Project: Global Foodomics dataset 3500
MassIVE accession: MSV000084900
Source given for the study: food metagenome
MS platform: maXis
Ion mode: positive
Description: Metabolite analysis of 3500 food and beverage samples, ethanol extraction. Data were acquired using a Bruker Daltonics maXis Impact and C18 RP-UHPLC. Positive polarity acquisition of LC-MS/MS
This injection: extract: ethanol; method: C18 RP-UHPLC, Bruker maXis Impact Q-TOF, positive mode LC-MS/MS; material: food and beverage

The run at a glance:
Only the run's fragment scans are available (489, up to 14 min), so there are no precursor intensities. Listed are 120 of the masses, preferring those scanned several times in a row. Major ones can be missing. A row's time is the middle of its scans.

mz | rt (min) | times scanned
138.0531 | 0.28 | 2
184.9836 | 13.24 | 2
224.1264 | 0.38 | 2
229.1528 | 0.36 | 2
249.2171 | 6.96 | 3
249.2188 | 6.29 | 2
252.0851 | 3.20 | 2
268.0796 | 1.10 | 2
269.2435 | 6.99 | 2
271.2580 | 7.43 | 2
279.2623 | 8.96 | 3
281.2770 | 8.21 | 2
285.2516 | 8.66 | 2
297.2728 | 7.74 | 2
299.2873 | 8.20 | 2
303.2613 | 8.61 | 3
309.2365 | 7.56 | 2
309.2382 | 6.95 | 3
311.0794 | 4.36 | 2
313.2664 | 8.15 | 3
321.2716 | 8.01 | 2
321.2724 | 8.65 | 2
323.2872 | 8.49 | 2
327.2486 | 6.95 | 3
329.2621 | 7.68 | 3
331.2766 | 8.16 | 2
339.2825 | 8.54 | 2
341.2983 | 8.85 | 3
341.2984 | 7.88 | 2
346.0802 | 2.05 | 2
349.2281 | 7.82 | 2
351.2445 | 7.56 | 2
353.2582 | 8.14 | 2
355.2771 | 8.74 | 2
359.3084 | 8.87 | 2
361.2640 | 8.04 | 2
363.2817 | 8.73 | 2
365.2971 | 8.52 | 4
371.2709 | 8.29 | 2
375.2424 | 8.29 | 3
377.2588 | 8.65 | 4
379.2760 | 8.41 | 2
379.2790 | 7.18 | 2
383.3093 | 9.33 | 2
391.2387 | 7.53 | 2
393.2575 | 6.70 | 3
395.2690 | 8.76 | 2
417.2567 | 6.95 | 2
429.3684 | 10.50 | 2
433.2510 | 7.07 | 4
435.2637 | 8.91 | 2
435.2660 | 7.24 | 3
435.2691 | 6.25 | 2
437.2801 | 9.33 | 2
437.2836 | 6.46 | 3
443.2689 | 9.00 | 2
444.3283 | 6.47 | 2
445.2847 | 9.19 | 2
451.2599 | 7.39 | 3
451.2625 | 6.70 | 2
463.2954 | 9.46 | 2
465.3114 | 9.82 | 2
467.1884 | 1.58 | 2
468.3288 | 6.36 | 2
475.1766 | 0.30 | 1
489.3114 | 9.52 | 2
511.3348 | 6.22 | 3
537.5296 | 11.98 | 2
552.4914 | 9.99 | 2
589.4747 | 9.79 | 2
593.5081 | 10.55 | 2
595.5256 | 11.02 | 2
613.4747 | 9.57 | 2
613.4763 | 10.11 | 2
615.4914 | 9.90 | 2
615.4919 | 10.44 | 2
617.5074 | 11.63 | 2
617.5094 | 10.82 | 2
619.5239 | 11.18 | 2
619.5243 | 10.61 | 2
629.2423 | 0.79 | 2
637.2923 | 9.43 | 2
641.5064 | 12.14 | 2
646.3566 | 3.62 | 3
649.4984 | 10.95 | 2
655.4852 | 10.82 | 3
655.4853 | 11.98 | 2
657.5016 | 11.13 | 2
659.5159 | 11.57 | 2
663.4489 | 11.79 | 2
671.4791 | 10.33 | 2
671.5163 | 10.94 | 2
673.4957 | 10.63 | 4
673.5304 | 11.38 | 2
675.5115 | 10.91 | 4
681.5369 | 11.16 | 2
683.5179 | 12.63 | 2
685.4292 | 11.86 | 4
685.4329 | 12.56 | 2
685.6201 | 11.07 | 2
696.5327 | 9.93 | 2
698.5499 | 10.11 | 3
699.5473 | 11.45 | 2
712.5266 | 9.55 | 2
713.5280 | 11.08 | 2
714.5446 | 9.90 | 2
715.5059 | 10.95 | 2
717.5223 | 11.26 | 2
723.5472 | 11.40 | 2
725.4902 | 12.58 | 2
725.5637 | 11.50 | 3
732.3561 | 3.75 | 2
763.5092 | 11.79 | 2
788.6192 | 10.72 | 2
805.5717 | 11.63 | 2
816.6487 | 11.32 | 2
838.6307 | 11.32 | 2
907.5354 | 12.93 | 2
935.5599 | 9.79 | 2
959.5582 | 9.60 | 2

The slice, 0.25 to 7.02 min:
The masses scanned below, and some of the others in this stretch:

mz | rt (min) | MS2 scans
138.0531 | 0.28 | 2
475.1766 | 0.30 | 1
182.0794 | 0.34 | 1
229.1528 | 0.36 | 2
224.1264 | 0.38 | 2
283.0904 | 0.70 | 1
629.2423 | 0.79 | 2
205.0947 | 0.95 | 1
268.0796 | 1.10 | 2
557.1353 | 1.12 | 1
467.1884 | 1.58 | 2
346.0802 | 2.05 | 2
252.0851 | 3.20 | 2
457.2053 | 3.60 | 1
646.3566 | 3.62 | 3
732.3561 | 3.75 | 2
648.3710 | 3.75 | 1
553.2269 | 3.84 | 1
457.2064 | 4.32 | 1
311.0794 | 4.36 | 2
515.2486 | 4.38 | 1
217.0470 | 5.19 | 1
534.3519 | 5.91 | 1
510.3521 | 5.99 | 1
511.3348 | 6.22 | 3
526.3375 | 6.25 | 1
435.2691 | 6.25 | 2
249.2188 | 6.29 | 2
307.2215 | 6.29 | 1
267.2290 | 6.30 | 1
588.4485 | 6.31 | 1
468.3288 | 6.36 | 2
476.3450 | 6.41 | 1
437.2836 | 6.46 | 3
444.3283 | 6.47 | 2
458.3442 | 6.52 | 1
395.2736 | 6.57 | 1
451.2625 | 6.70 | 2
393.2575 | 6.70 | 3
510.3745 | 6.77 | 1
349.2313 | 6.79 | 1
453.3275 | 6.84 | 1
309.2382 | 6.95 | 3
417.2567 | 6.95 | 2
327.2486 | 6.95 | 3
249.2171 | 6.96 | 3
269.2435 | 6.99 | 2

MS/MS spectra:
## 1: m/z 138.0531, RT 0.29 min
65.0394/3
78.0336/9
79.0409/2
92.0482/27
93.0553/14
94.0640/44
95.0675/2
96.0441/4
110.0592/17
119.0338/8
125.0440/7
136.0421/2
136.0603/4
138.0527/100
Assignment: Losses from the precursor: CO to 110.0592, CO2 to 94.0640, CH2O2 to 92.0482. By mass alone: 93.0553 C3H9O3+, 78.0336 C5H4N+.

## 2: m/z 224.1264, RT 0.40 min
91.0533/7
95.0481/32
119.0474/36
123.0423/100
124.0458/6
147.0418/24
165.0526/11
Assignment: Losses from the precursor: C3H9N to 165.0526. By mass alone: 91.0533 C7H7+.

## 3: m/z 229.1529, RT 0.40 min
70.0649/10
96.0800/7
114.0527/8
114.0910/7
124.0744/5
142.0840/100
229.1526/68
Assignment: By mass alone: 96.0800 C6H10N+, 70.0649 C4H8N+.

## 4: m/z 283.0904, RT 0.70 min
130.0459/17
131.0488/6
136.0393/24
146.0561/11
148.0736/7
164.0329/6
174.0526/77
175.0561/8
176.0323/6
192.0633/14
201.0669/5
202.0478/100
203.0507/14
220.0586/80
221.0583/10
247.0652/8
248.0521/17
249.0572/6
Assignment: Formula candidates: C10H16N2NaO6+ 0.18. Losses from the precursor: H2O + NH3 to 248.0521.

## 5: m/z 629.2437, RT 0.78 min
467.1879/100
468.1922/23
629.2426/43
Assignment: Ion C27H42NaO15+, likely [M+Na]+ of C27H42O15; structure open.
Peak assignments:
467.1879: C21H32NaO10+
629.2426: C27H42NaO15+ precursor

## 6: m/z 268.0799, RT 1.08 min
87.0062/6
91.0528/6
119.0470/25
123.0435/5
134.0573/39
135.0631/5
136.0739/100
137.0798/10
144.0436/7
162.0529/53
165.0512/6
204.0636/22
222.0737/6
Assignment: The ion is C12H14NO6+.

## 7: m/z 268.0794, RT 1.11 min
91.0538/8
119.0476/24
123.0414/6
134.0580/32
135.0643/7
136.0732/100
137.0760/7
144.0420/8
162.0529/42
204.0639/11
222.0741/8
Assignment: The ion is C12H14NO6+.

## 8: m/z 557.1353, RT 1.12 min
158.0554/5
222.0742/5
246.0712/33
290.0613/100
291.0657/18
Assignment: Ion C24H26N2NaO12+, likely [2M+Na]+ of C12H13NO6; structure open. This ion alone may not settle the call.
Peak assignments:
222.0742: C9H13NNaO4+

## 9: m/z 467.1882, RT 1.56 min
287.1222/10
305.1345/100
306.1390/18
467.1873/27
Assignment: Ion C21H32NaO10+, likely [M+Na]+ of C21H32O10; structure open.
Peak assignments:
305.1345: C15H22NaO5+
467.1873: C21H32NaO10+ precursor

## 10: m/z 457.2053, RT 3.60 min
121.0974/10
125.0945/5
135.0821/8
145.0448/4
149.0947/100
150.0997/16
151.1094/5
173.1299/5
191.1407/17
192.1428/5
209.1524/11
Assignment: Best ion formula, uncertain: C20H34NaO10+. This ion alone may not settle the call.

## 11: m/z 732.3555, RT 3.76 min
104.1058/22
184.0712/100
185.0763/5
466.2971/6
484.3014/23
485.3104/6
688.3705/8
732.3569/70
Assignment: Unassigned.

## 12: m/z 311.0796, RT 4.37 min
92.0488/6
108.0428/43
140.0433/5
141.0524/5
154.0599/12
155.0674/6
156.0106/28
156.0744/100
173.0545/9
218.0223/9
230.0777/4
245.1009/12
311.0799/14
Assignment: The ion is C12H15N4O4S+. A better scan would help confirm this.

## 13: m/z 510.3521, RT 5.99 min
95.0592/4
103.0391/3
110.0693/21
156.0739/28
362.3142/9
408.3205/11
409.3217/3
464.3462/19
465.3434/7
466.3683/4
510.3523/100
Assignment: Losses from the precursor: CH2O2 to 464.3462. By mass alone: 103.0391 C4H7O3+.

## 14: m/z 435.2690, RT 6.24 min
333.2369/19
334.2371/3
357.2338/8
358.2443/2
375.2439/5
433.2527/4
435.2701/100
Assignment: Best ion formula, uncertain: C23H40NaO6+. A better scan would help confirm this.

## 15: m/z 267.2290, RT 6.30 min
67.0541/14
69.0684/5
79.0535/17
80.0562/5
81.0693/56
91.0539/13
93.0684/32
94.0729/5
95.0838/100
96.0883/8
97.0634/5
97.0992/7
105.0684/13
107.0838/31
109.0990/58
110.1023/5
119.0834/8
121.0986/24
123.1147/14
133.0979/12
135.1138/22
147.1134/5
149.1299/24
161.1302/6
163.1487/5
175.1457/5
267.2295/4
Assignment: By mass alone: 67.0541 C5H7+.

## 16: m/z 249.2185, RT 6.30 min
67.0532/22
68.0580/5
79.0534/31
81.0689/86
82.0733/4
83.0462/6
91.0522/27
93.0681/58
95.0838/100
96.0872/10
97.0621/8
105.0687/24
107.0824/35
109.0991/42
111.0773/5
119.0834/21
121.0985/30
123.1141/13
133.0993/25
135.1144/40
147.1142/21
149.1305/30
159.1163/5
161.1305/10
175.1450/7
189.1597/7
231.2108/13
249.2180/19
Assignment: Formula candidates: C15H30NaO+ 0.10. By mass alone: 79.0534 C6H7+.

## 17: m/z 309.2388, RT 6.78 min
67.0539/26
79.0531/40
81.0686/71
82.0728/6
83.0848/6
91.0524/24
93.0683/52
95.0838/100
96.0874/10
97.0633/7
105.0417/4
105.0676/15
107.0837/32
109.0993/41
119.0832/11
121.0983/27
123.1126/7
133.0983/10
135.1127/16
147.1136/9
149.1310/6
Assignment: By mass alone: 135.1127 C5H15N2O2+, 83.0848 C6H11+, 67.0539 C5H7+.

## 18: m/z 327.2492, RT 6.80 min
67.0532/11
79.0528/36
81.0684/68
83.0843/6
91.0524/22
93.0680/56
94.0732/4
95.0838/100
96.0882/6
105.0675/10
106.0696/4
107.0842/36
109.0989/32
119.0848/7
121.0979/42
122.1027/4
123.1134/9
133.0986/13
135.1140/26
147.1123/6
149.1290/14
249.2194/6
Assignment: Formula only (level 4): C17H36O4, [M+Na]+.
Peak assignments:
119.0848: C9H11+
249.2194: C15H30NaO+ loss of C2H6O3

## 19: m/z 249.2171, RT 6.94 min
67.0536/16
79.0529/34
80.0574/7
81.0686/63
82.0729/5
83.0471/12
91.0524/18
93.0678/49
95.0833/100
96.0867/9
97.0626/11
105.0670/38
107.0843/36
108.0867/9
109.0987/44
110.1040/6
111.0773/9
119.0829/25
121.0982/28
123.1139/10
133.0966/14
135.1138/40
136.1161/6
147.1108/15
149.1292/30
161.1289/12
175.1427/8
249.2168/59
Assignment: By mass alone: 133.0966 C5H13N2O2+.

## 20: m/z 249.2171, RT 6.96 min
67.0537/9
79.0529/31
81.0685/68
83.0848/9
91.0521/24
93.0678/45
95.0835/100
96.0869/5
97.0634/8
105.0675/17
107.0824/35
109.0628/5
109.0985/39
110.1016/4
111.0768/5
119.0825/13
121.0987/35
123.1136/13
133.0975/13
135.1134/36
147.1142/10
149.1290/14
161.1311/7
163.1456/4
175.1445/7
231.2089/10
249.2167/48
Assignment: By mass alone: 83.0848 C6H11+.

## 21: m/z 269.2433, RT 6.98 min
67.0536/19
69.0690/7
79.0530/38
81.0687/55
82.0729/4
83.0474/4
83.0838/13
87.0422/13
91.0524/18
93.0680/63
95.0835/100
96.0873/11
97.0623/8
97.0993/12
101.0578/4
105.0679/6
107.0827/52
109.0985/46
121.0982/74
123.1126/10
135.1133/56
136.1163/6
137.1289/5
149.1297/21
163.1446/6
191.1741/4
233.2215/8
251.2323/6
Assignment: Appears at about the same time as scan 18, and the two masses fit one molecule, C17H36O4, as [M+Na]+ there and [M+H-2H2O]+ here. Without that clue: By mass alone: 69.0690 C5H9+, 67.0536 C5H7+.

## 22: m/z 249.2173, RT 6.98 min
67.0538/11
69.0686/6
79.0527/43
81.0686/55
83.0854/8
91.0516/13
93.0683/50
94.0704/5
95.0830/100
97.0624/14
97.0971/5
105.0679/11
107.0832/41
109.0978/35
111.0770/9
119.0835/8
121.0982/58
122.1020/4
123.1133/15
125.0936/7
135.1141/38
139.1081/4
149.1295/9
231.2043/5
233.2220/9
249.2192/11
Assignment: By mass alone: 83.0854 C6H11+.

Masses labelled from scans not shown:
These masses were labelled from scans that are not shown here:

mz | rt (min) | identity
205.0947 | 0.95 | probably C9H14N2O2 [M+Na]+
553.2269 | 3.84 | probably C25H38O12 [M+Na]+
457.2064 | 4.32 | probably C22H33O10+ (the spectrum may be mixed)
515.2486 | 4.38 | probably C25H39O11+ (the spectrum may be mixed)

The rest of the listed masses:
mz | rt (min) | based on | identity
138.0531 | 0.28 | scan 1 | unknown
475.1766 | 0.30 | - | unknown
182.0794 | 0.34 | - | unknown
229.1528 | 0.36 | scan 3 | unknown
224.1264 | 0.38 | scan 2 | unknown
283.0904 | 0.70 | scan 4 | unknown
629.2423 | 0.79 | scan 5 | probably C27H42O15 [M+Na]+
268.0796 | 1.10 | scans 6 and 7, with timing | probably [M+H]+ of the molecule that gives 557.1353 (C12H13NO6)
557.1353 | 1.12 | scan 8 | probably C12H13NO6 [2M+Na]+
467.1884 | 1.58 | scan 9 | probably C21H32O10 [M+Na]+
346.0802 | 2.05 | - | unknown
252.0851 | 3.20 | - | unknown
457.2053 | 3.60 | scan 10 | tentatively C20H34NaO10+
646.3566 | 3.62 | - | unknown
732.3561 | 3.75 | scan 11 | unknown
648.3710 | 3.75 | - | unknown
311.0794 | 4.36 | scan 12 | probably C12H15N4O4S+
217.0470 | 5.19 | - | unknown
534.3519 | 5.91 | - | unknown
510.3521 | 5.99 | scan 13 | unknown
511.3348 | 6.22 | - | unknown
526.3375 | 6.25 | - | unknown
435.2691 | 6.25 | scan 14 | tentatively C23H40NaO6+
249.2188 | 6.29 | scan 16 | unknown
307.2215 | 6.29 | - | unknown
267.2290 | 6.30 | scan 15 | unknown
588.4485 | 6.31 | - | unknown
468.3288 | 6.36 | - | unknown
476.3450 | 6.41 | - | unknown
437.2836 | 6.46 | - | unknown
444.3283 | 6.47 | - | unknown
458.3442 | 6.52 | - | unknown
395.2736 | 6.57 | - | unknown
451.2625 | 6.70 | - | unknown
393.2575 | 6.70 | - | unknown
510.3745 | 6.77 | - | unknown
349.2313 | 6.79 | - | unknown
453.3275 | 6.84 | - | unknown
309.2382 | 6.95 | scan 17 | unknown
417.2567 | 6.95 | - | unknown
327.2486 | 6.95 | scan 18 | probably C17H36O4 [M+Na]+
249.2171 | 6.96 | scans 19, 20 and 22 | unknown
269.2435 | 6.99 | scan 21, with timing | probably [M+H-2H2O]+ of the molecule that gives 327.2486 (C17H36O4)

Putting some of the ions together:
- At 1.12 min, 2 masses probably come from one molecule, C12H13NO6: 557.1353 [2M+Na]+ and 268.0796 [M+H]+.
- At 6.95 min, 2 masses probably come from one molecule, C17H36O4: 327.2486 [M+Na]+ and 269.2435 [M+H-2H2O]+.